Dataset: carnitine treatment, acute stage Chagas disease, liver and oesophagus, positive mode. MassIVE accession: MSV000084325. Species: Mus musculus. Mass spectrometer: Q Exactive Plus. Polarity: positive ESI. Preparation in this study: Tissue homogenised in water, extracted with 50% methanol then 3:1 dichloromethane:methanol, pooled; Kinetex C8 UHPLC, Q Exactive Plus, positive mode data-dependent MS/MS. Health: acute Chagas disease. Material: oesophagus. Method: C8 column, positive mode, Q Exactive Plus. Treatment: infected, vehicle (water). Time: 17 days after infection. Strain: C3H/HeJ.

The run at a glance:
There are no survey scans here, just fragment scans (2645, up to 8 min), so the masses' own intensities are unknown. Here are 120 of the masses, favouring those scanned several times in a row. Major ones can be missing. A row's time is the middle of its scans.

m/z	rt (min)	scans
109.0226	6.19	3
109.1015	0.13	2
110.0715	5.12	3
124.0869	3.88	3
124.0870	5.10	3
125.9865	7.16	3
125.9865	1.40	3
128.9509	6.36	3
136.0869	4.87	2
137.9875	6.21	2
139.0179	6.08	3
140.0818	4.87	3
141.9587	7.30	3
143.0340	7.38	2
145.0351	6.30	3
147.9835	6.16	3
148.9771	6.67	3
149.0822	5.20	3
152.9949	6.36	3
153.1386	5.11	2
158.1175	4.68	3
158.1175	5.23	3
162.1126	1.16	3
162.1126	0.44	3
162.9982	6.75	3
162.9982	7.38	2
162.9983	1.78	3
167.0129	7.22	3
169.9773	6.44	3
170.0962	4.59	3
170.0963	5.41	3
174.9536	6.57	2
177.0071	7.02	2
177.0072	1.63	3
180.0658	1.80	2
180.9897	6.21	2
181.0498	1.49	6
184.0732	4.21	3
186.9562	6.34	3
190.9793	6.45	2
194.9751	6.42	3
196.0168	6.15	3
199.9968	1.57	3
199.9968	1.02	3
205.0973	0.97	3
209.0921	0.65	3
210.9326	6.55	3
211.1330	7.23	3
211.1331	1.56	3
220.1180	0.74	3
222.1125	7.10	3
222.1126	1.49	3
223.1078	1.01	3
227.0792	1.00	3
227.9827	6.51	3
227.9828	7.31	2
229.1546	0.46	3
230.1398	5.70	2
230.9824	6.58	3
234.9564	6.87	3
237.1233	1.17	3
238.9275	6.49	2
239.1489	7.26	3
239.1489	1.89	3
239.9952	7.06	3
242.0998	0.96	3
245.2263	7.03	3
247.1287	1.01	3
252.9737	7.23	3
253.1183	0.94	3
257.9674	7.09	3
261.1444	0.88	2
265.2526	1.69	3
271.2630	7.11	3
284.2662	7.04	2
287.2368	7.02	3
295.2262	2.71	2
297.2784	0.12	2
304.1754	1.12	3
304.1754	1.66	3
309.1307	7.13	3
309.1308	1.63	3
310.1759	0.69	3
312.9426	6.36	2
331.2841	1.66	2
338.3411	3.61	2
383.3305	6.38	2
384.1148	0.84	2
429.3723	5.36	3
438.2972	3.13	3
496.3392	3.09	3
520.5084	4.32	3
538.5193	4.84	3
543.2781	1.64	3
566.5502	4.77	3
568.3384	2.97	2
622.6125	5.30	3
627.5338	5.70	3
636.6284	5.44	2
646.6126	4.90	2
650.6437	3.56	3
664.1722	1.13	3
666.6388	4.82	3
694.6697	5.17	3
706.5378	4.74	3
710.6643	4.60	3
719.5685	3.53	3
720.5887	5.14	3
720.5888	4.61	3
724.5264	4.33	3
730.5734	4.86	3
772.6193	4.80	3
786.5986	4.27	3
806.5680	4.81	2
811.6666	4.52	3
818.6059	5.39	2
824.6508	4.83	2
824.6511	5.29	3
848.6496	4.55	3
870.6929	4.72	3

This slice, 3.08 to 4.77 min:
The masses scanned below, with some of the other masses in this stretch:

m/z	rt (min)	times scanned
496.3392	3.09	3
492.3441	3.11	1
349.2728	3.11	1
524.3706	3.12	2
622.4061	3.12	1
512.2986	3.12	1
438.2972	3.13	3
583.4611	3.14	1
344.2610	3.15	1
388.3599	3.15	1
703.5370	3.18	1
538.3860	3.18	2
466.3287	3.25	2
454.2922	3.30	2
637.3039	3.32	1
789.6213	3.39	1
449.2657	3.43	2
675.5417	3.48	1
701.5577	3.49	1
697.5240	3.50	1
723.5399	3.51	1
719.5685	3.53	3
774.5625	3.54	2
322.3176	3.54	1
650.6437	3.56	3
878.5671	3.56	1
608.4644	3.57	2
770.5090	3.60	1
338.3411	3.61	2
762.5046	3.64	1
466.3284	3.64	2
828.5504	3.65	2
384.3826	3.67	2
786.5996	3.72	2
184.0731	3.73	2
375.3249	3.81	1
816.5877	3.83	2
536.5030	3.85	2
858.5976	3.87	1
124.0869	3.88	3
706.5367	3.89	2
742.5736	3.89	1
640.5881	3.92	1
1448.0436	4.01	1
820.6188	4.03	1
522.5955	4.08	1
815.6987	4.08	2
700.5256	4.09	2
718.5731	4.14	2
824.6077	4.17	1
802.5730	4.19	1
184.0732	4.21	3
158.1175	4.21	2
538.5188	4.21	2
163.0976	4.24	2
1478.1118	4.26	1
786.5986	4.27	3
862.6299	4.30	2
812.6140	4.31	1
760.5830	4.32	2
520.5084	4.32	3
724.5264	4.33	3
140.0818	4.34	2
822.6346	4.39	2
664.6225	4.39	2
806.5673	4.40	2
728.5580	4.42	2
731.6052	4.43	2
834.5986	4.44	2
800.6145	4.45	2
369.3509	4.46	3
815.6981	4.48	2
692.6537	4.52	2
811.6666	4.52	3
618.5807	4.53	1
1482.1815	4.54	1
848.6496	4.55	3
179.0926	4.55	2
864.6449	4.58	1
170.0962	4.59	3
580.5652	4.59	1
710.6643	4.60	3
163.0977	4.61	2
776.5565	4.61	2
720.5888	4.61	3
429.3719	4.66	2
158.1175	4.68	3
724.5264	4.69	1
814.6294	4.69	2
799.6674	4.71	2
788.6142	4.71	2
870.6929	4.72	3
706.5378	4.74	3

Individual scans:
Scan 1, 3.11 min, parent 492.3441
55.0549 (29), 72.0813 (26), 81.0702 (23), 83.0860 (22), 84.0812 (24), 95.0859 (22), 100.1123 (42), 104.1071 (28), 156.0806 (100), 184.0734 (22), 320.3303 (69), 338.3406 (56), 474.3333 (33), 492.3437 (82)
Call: Tentative composition C25H51NO6P+.
Peak formulas, by exact mass: 492.3437 = C25H51NO6P+ precursor | 474.3333 = C25H49NO5P+ (loss of H2O) | 320.3303 = C22H42N+ (loss of C3H9O6P) | 184.0734 = C5H15NO4P+ | 156.0806 = C11H10N+ | 104.1071 = C5H14NO+ | 100.1123 = C6H14N+ | 95.0859 = C7H11+ | 84.0812 = C5H10N+ | 83.0860 = C6H11+ | 81.0702 = C6H9+ | 72.0813 = C4H10N+ | 55.0549 = C4H7+

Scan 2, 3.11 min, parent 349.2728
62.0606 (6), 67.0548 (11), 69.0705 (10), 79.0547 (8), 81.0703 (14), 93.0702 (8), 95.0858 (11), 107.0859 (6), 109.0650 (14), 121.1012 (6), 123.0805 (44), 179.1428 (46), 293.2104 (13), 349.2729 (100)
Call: [M+H]+ of C22H36O3; a weak lead is 12,15-Epoxy-13,14-dimethyleicosa-10,12,14-trienoic acid, CCCCCc1oc(C=CCCCCCCCCC(=O)O)c(C)c1C or something close to it.
Peak formulas, by exact mass: 349.2729 = C22H37O3+ precursor | 293.2104 = C18H29O3+ (loss of C4H8) | 179.1428 = C12H19O+ (loss of C10H18O2) | 123.0805 = C8H11O+ | 121.1012 = C9H13+ | 109.0650 = C7H9O+ | 107.0859 = C8H11+ | 95.0858 = C7H11+ | 93.0702 = C7H9+ | 81.0703 = C6H9+ | 79.0547 = C6H7+ | 69.0705 = C5H9+ | 67.0548 = C5H7+

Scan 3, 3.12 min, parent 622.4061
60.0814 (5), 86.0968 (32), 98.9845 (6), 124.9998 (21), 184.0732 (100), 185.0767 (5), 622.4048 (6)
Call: Likely the lipid PC 23:1;O (C31H60NO9P, [M+H]+).
Peak formulas, by exact mass: 622.4048 = C31H61NO9P+ precursor | 184.0732 = C5H15NO4P+ | 124.9998 = C2H6O4P+ | 98.9845 = H4O4P+ | 86.0968 = C5H12N+ | 60.0814 = C3H10N+

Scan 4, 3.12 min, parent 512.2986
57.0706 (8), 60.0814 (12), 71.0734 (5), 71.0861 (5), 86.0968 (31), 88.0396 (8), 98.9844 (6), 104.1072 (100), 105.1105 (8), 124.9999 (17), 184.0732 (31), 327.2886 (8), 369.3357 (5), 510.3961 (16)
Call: Tentatively the lipid LPS 17:0 (C23H46NO9P, [M+H]+).
Peak formulas, by exact mass: 327.2886 = C20H39O3+ (loss of C3H8NO6P) | 184.0732 = C5H15NO4P+ | 124.9999 = C2H6O4P+ | 104.1072 = C5H14NO+ | 98.9844 = H4O4P+ | 88.0396 = C3H6NO2+ | 86.0968 = C5H12N+ | 71.0861 = C5H11+ | 60.0814 = C3H10N+ | 57.0706 = C4H9+

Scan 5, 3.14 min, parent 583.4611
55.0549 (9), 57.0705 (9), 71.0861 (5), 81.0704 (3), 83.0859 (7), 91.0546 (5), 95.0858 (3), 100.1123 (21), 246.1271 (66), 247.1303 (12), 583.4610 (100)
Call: Small ions: 100.1123 C6H14N+, 91.0546 C7H7+, 83.0859 C6H11+, 71.0861 C5H11+, 57.0705 C4H9+, 55.0549 C4H7+.

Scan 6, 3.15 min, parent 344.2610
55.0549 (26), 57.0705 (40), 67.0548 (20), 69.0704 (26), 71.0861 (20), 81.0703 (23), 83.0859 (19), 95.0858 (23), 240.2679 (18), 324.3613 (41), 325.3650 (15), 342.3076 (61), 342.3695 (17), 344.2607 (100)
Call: Ion C19H38NO2S+, likely [M+H]+ of C19H37NO2S; structure open. A better scan would help confirm this.
Peak formulas, by exact mass: 344.2607 = C19H38NO2S+ precursor | 240.2679 = C16H34N+ (loss of C3H4O2S) | 95.0858 = C7H11+ | 83.0859 = C6H11+ | 81.0703 = C6H9+ | 71.0861 = C5H11+ | 69.0704 = C5H9+ | 67.0548 = C5H7+ | 57.0705 = C4H9+ | 55.0549 = C4H7+
Structure candidates for C19H37NO2S [M+H]+, most likely first: CCCCCCCCCCCCCCCC1NC(C(=O)O)CS1 (in silico) (0.15) | not listed (0.85)

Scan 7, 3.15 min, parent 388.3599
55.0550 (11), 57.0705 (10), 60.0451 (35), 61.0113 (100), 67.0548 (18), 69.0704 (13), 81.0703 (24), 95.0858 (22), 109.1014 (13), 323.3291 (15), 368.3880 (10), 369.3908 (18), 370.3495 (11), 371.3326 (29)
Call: Tentative formulas, best first: C23H50NOS+ 0.15. Mass differences fit H2O to 370.3495. Small ions: 109.1014 C8H13+, 95.0858 C7H11+, 81.0703 C6H9+, 69.0704 C5H9+, 67.0548 C5H7+, 60.0451 C2H6NO+, 57.0705 C4H9+, 55.0550 C4H7+.

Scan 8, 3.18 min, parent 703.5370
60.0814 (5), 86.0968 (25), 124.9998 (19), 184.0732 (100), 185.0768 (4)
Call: Tentatively the lipid SM 33:2;O3 (C38H75N2O7P, [M+H]+).
Peak formulas, by exact mass: 184.0732 = C5H15NO4P+ | 124.9998 = C2H6O4P+ | 86.0968 = C5H12N+ | 60.0814 = C3H10N+

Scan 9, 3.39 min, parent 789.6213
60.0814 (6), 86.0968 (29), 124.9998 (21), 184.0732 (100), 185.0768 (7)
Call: Small ions: 86.0968 C5H12N+, 60.0814 C3H10N+.

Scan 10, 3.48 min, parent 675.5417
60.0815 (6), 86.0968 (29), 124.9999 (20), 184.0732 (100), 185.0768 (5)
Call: sphingomyelin; SM 32:1;O2; C37H75N2O6P; [M+H]+. Sum composition; the individual chains are not resolved.
Peak formulas, by exact mass: 184.0732 = C5H15NO4P+ | 124.9999 = C2H6O4P+ | 86.0968 = C5H12N+ | 60.0815 = C3H10N+

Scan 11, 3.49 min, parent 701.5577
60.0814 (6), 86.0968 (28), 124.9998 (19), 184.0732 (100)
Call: sphingomyelin; SM 34:2;O2; C39H77N2O6P; [M+H]+.
Peak formulas, by exact mass: 184.0732 = C5H15NO4P+ | 124.9998 = C2H6O4P+ | 86.0968 = C5H12N+ | 60.0814 = C3H10N+

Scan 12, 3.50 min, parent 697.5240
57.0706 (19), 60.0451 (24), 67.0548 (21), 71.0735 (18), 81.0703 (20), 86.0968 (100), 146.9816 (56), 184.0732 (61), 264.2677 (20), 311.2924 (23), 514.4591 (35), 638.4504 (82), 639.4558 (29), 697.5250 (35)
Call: Elutes with scan 10, and together they fit one molecule, C37H75N2O6P, as [M+H]+ there and [M+Na]+ here. The ion is then C37H75N2NaO6P+.
Peak formulas, by exact mass: 697.5250 = C37H75N2NaO6P+ precursor | 638.4504 = C34H66NNaO6P+ (loss of C3H9N) | 514.4591 = C32H61NNaO2+ (loss of C5H14NO4P) | 264.2677 = C16H35NNa+ | 146.9816 = C2H5NaO4P+ | 86.0968 = C5H12N+ | 81.0703 = C6H9+ | 67.0548 = C5H7+ | 60.0451 = C2H6NO+ | 57.0706 = C4H9+

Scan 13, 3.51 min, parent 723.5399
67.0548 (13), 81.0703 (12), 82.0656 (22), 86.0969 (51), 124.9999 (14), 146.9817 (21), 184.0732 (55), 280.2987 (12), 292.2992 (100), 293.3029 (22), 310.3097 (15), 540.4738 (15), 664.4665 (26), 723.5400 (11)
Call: Elutes with scan 11, and together they fit one molecule, C39H77N2O6P, as [M+H]+ there and [M+Na]+ here. Tentatively the lipid SM 34:2;O2 (C39H77N2O6P, [M+Na]+).
Peak formulas, by exact mass: 723.5400 = C39H77N2NaO6P+ precursor | 664.4665 = C36H68NNaO6P+ (loss of C3H9N) | 540.4738 = C34H63NNaO2+ (loss of C5H14NO4P) | 310.3097 = C20H40NO+ | 146.9817 = C2H5NaO4P+ | 86.0969 = C5H12N+ | 82.0656 = C5H8N+ | 81.0703 = C6H9+ | 67.0548 = C5H7+

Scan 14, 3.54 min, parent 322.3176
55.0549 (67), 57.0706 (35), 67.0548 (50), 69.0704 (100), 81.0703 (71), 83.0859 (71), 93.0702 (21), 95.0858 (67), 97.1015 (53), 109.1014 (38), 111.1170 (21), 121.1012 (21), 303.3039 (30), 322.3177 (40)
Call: Small ions: 121.1012 C9H13+, 111.1170 C8H15+, 109.1014 C8H13+, 97.1015 C7H13+, 95.0858 C7H11+, 93.0702 C7H9+, 83.0859 C6H11+, 81.0703 C6H9+, 69.0704 C5H9+, 67.0548 C5H7+, 57.0706 C4H9+, 55.0549 C4H7+.

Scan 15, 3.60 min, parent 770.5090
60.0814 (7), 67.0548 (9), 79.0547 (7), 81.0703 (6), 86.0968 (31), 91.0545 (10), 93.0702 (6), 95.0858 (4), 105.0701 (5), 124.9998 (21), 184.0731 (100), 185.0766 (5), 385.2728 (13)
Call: Small ions: 93.0702 C7H9+, 91.0545 C7H7+, 86.0968 C5H12N+, 81.0703 C6H9+, 79.0547 C6H7+, 67.0548 C5H7+, 60.0814 C3H10N+.

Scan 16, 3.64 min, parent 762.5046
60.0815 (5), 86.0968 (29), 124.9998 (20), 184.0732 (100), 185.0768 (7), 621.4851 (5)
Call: Tentative composition C41H74NNaO8P+. Likely class: Glycerophospholipids.
Peak formulas, by exact mass: 621.4851 = C39H66NaO4+ (loss of C2H8NO4P) | 86.0968 = C5H12N+ | 60.0815 = C3H10N+

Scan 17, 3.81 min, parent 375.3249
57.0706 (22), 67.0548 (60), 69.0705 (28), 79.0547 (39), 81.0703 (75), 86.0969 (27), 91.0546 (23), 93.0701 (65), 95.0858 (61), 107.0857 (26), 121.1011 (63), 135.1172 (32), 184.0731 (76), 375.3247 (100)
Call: Small ions: 135.1172 C10H15+, 121.1011 C9H13+, 107.0857 C8H11+, 95.0858 C7H11+, 93.0701 C7H9+, 91.0546 C7H7+, 86.0969 C5H12N+, 81.0703 C6H9+, 79.0547 C6H7+, 69.0705 C5H9+, 67.0548 C5H7+, 57.0706 C4H9+. Commonly read as 91.0546 (benzyl or tropylium), though other structures fit.

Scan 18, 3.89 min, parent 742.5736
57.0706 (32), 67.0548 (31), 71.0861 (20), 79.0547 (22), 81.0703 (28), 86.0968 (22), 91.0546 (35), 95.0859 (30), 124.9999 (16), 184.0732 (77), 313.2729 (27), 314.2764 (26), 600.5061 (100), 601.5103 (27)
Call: Tentative composition C40H82NNaO7P+. Another ion of the same compound would help confirm this.
Peak formulas, by exact mass: 313.2729 = C19H37O3+ | 95.0859 = C7H11+ | 91.0546 = C7H7+ | 86.0968 = C5H12N+ | 81.0703 = C6H9+ | 79.0547 = C6H7+ | 71.0861 = C5H11+ | 67.0548 = C5H7+ | 57.0706 = C4H9+

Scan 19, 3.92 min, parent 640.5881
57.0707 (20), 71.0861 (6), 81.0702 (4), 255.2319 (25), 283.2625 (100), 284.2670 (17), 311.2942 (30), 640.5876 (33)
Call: Tentative composition C39H78NO5+.
Peak formulas, by exact mass: 640.5876 = C39H78NO5+ precursor | 311.2942 = C20H39O2+ | 283.2625 = C18H35O2+ | 255.2319 = C16H31O2+ | 81.0702 = C6H9+ | 71.0861 = C5H11+ | 57.0707 = C4H9+

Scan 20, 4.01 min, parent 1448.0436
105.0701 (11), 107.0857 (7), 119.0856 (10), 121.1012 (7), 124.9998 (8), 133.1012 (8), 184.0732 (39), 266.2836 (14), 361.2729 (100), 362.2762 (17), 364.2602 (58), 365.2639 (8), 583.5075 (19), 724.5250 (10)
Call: Likely the lipid PE O-36:5 (C41H74NO7P, [2M+H]+). Another ion of the same compound would help confirm this.
Peak formulas, by exact mass: 364.2602 = C18H39NO4P+ | 361.2729 = C23H37O3+ | 266.2836 = C18H36N+ | 184.0732 = C5H15NO4P+ | 133.1012 = C10H13+ | 124.9998 = C2H6O4P+ | 121.1012 = C9H13+ | 119.0856 = C9H11+ | 107.0857 = C8H11+ | 105.0701 = C8H9+

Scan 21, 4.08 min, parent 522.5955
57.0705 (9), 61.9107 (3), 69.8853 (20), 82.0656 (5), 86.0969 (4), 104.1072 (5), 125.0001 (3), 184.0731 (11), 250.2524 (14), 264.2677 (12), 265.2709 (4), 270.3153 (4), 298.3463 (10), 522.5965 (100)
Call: Small ions: 104.1072 C5H14NO+, 86.0969 C5H12N+, 82.0656 C5H8N+, 57.0705 C4H9+. Commonly read as 104.1072 (choline), though other structures fit.

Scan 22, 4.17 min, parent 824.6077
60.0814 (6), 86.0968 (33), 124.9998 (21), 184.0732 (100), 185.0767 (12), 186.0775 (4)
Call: Tentative composition C47H85NO8P+.

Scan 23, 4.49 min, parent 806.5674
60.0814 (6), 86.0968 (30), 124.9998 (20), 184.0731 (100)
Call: PC 38:6, C46H80NO8P, [M+H]+; phosphatidylcholine by its class-specific fragments.
Peak formulas, by exact mass: 184.0731 = C5H15NO4P+ | 124.9998 = C2H6O4P+ | 86.0968 = C5H12N+ | 60.0814 = C3H10N+

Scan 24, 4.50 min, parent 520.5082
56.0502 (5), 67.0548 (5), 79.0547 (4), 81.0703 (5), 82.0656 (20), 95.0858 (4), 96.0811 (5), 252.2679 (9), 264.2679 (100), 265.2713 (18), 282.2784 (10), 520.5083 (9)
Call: Fragments are those of a ceramide. Mass fits Cer 18:1;O2/16:0, C34H67NO3, as [M+H-H2O]+.
Peak formulas, by exact mass: 520.5083 = C34H66NO2+ precursor | 282.2784 = C18H36NO+ | 264.2679 = C18H34N+ | 252.2679 = C17H34N+ | 96.0811 = C6H10N+ | 95.0858 = C7H11+ | 82.0656 = C5H8N+ | 81.0703 = C6H9+ | 79.0547 = C6H7+ | 67.0548 = C5H7+ | 56.0502 = C3H6N+

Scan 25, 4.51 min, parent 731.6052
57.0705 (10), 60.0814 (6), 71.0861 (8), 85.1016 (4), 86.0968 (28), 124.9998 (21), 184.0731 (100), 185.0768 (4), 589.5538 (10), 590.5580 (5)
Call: Fragments are those of a sphingomyelin. Mass fits SM 36:1;O2, C41H83N2O6P, as [M+H]+.
Peak formulas, by exact mass: 184.0731 = C5H15NO4P+ | 124.9998 = C2H6O4P+ | 86.0968 = C5H12N+ | 85.1016 = C6H13+ | 71.0861 = C5H11+ | 60.0814 = C3H10N+ | 57.0705 = C4H9+

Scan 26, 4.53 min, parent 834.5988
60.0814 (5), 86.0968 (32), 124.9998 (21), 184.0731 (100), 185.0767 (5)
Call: Level 3: PC 40:6 | C48H84NO8P | [M+H]+. Sum composition; the individual chains are not resolved.
Peak formulas, by exact mass: 184.0731 = C5H15NO4P+ | 124.9998 = C2H6O4P+ | 86.0968 = C5H12N+ | 60.0814 = C3H10N+

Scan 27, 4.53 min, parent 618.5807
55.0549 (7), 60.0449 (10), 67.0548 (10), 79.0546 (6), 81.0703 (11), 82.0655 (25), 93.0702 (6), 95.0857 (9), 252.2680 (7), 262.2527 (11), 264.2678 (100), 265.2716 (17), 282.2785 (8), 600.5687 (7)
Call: Lipid: Cer 18:1;O2/22:2 (C40H75NO3, [M+H]+). Double-bond positions are not determined.
Peak formulas, by exact mass: 282.2785 = C18H36NO+ | 264.2678 = C18H34N+ | 262.2527 = C18H32N+ | 252.2680 = C17H34N+ | 95.0857 = C7H11+ | 93.0702 = C7H9+ | 82.0655 = C5H8N+ | 81.0703 = C6H9+ | 79.0546 = C6H7+ | 67.0548 = C5H7+ | 60.0449 = C2H6NO+ | 55.0549 = C4H7+

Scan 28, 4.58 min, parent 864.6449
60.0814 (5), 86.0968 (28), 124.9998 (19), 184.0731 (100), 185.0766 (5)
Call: Level 3: PC 42:5 | C50H90NO8P | [M+H]+. Only the total of carbons and double bonds is known.
Peak formulas, by exact mass: 184.0731 = C5H15NO4P+ | 124.9998 = C2H6O4P+ | 86.0968 = C5H12N+ | 60.0814 = C3H10N+

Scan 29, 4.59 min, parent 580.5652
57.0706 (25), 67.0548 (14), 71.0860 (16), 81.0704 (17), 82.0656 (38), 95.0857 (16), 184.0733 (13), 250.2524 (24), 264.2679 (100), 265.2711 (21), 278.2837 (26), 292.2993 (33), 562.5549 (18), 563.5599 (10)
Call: Level 3: Cer 37:1;O2 | C37H73NO3 | [M+H]+. Only the total of carbons and double bonds is known.
Peak formulas, by exact mass: 562.5549 = C37H72NO2+ (loss of H2O) | 292.2993 = C20H38N+ | 278.2837 = C19H36N+ | 264.2679 = C18H34N+ | 250.2524 = C17H32N+ | 95.0857 = C7H11+ | 82.0656 = C5H8N+ | 81.0704 = C6H9+ | 71.0860 = C5H11+ | 67.0548 = C5H7+ | 57.0706 = C4H9+

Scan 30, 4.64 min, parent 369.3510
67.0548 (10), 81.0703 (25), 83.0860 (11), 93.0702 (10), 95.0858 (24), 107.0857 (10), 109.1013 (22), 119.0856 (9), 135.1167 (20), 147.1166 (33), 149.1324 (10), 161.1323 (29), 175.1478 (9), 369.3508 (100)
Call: Composition C27H45+; not identified further. Likely class: Steroids and steroid derivatives.
Peak formulas, by exact mass: 369.3508 = C27H45+ precursor | 175.1478 = C13H19+ (loss of C14H26) | 161.1323 = C12H17+ | 149.1324 = C11H17+ | 147.1166 = C11H15+ | 135.1167 = C10H15+ | 119.0856 = C9H11+ | 109.1013 = C8H13+ | 107.0857 = C8H11+ | 95.0858 = C7H11+ | 93.0702 = C7H9+ | 83.0860 = C6H11+ | 81.0703 = C6H9+ | 67.0548 = C5H7+

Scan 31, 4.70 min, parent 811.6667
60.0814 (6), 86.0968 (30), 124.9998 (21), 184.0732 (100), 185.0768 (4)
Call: sphingomyelin; SM 42:3;O2; C47H91N2O6P; [M+H]+. Only the total of carbons and double bonds is known.
Peak formulas, by exact mass: 184.0732 = C5H15NO4P+ | 124.9998 = C2H6O4P+ | 86.0968 = C5H12N+ | 60.0814 = C3H10N+

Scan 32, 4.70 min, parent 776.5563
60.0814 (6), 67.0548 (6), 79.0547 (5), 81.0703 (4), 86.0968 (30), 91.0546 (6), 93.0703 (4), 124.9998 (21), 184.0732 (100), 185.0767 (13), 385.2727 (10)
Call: Composition C45H79NO7P+; not identified further. Likely class: Glycerophospholipids.
Peak formulas, by exact mass: 184.0732 = C5H15NO4P+ | 124.9998 = C2H6O4P+ | 93.0703 = C7H9+ | 91.0546 = C7H7+ | 86.0968 = C5H12N+ | 81.0703 = C6H9+ | 79.0547 = C6H7+ | 67.0548 = C5H7+ | 60.0814 = C3H10N+

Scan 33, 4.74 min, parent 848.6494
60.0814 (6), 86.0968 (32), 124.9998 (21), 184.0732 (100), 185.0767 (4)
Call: [M+H]+ of PC O-42:6, C50H90NO7P (rule-based lipid annotation).
Peak formulas, by exact mass: 184.0732 = C5H15NO4P+ | 124.9998 = C2H6O4P+ | 86.0968 = C5H12N+ | 60.0814 = C3H10N+

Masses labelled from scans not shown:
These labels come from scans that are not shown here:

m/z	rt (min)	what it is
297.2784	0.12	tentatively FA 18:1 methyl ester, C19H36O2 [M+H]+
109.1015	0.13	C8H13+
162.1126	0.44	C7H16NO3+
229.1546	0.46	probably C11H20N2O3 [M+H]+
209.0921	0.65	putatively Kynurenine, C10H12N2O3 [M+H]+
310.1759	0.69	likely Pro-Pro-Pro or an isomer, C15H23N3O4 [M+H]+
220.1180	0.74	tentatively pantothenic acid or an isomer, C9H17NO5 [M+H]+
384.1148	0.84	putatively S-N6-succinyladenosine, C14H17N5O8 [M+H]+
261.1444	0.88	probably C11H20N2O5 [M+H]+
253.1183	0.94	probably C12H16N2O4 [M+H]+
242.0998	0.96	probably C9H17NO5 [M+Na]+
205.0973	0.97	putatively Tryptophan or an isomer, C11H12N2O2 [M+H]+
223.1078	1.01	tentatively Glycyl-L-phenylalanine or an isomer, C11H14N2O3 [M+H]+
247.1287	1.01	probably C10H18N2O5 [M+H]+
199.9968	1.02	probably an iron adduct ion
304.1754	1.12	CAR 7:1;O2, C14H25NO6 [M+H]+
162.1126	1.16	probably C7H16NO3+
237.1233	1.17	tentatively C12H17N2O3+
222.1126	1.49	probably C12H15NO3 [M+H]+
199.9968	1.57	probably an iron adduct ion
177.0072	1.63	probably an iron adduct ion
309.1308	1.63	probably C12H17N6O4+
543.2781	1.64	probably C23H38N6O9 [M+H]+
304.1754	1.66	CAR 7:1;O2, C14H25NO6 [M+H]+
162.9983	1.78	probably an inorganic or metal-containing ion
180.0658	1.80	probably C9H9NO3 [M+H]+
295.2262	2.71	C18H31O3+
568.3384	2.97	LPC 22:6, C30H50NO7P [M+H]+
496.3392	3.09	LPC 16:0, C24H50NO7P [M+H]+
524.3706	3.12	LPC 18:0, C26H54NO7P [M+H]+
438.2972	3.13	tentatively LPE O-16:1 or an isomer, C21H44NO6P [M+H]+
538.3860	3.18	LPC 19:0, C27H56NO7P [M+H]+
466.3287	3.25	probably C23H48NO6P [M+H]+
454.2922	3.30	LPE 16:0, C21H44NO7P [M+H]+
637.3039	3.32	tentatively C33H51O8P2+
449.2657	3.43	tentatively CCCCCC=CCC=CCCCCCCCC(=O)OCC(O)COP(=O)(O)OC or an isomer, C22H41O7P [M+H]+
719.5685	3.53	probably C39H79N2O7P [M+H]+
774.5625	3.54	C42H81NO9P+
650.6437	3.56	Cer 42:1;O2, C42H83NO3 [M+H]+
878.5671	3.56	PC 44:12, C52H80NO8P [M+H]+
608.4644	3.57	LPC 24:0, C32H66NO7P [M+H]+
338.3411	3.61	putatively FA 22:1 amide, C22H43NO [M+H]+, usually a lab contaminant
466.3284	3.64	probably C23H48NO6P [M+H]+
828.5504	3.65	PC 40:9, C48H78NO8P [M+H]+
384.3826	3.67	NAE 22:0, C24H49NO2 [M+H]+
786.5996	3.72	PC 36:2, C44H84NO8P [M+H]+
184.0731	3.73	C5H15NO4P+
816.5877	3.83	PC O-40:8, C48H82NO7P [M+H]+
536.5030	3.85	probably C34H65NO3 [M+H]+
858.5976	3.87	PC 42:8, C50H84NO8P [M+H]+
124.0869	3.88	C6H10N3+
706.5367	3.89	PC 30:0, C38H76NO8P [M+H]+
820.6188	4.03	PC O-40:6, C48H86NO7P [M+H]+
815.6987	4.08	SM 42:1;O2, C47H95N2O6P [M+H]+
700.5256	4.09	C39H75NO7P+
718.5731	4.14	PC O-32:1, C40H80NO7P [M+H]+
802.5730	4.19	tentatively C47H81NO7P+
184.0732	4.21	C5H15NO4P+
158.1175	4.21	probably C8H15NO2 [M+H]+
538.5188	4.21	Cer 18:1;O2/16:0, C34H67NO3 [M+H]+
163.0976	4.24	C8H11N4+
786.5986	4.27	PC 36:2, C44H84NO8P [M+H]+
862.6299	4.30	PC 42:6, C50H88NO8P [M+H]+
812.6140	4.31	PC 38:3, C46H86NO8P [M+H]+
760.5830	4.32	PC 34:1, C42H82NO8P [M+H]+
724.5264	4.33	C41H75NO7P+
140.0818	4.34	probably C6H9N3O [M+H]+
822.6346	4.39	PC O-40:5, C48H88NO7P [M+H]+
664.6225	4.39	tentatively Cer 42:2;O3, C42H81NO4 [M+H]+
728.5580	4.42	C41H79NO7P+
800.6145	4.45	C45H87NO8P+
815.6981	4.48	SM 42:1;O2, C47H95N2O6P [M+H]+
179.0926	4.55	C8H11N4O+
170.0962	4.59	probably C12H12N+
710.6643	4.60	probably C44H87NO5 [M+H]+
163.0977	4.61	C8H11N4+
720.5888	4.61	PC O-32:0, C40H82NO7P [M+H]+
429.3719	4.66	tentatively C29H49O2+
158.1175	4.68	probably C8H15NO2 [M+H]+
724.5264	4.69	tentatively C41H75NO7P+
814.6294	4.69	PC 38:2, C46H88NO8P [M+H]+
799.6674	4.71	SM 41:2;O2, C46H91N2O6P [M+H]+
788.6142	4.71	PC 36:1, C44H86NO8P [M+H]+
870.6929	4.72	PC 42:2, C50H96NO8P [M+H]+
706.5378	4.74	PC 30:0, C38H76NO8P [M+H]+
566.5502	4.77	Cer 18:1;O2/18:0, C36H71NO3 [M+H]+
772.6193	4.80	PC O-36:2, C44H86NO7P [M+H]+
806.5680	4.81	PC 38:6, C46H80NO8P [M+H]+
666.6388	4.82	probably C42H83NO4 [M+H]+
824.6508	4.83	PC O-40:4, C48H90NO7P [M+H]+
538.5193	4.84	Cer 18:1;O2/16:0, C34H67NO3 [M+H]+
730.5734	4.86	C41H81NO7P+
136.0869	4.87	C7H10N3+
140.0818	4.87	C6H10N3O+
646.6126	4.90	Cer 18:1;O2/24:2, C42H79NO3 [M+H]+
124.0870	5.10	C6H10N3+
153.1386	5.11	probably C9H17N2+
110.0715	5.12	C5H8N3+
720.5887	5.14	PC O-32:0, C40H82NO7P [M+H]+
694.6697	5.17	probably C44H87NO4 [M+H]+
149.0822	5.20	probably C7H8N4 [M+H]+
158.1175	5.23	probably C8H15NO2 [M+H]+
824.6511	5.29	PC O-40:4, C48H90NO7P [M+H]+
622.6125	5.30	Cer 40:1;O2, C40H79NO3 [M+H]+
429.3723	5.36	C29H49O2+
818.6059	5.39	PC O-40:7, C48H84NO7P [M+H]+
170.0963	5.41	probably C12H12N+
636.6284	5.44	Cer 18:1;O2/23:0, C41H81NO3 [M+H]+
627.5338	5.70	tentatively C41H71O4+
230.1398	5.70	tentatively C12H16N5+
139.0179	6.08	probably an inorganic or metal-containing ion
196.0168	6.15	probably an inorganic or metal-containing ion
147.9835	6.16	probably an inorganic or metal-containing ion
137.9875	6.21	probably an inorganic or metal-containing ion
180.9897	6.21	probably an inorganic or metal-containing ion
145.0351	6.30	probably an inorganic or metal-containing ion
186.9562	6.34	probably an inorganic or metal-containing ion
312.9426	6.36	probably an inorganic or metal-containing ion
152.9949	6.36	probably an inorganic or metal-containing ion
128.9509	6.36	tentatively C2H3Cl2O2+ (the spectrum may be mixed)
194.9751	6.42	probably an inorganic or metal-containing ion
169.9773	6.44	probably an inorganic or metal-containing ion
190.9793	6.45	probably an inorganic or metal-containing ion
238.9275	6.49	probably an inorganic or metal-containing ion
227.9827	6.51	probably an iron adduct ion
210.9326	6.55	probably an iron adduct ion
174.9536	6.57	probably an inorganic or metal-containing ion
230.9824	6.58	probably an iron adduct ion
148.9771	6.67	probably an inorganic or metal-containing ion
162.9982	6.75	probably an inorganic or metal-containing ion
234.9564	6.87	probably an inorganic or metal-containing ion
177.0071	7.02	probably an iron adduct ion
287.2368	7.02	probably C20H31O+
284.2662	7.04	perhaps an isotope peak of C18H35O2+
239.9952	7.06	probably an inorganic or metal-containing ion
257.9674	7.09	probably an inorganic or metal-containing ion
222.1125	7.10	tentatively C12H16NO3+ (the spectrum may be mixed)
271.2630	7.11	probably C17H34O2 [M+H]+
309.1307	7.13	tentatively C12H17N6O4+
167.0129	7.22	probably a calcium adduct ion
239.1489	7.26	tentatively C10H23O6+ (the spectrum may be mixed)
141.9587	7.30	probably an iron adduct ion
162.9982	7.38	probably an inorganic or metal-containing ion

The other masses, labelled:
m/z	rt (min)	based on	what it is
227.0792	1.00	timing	probably [M+Na]+ of the molecule that gives 205.0973 (putatively Tryptophan or an isomer)
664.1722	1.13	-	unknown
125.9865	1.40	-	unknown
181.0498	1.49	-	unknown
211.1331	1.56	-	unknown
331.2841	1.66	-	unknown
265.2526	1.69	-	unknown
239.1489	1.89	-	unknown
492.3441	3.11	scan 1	tentatively C25H51NO6P+
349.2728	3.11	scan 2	tentatively 12,15-Epoxy-13,14-dimethyleicosa-10,12,14-trienoic acid or an isomer, C22H36O3 [M+H]+
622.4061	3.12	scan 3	likely PC 23:1;O, C31H60NO9P [M+H]+
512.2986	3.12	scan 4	tentatively LPS 17:0, C23H46NO9P [M+H]+
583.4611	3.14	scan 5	unknown
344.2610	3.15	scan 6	probably C19H37NO2S [M+H]+
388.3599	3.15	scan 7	unknown
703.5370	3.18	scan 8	tentatively SM 33:2;O3, C38H75N2O7P [M+H]+
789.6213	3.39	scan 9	unknown
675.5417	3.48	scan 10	SM 32:1;O2, C37H75N2O6P [M+H]+
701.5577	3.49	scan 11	SM 34:2;O2, C39H77N2O6P [M+H]+
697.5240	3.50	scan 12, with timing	probably [M+Na]+ of the molecule that gives 675.5417 (SM 32:1;O2)
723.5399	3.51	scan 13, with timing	probably [M+Na]+ of the molecule that gives 701.5577 (SM 34:2;O2)
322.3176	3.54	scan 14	unknown
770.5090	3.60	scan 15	unknown
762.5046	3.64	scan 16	tentatively C41H74NNaO8P+
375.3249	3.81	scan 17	unknown
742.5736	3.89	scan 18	tentatively C40H82NNaO7P+
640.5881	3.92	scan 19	tentatively C39H78NO5+
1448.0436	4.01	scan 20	likely PE O-36:5, C41H74NO7P [2M+H]+
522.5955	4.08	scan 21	unknown
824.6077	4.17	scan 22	perhaps an isotope peak of C47H85NO8P+
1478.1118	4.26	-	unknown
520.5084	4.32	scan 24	Cer 18:1;O2/16:0, C34H67NO3 [M+H-H2O]+
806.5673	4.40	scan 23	PC 38:6, C46H80NO8P [M+H]+
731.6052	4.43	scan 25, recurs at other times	SM 36:1;O2, C41H83N2O6P [M+H]+ (perhaps background, or a peak's tail)
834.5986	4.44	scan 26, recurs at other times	PC 40:6, C48H84NO8P [M+H]+ (perhaps background, or a peak's tail)
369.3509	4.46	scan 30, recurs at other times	C27H45+ (perhaps background, or a peak's tail)
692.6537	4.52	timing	probably [M+H-H2O]+ of the molecule that gives 710.6643 (C44H87NO5)
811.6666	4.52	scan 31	SM 42:3;O2, C47H91N2O6P [M+H]+
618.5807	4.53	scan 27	Cer 18:1;O2/22:2, C40H75NO3 [M+H]+
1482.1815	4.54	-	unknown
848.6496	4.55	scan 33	PC O-42:6, C50H90NO7P [M+H]+
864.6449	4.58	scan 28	PC 42:5, C50H90NO8P [M+H]+
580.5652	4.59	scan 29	Cer 37:1;O2, C37H73NO3 [M+H]+
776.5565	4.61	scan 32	C45H79NO7P+
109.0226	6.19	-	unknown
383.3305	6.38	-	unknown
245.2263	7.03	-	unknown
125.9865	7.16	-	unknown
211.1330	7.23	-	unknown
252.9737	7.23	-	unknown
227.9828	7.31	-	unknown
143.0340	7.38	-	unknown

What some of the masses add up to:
- At 0.97 min, 2 masses probably come from one molecule, putatively Tryptophan or an isomer (C11H12N2O2): 205.0973 [M+H]+ and 227.0792 [M+Na]+.
- At 3.48 min, 2 masses probably come from one molecule, SM 32:1;O2 (C37H75N2O6P): 675.5417 [M+H]+ and 697.5240 [M+Na]+.
- At 3.49 min, 2 masses probably come from one molecule, SM 34:2;O2 (C39H77N2O6P): 701.5577 [M+H]+ and 723.5399 [M+Na]+.
- At 4.60 min, 2 masses probably come from one molecule, C44H87NO5: 710.6643 [M+H]+ and 692.6537 [M+H-H2O]+.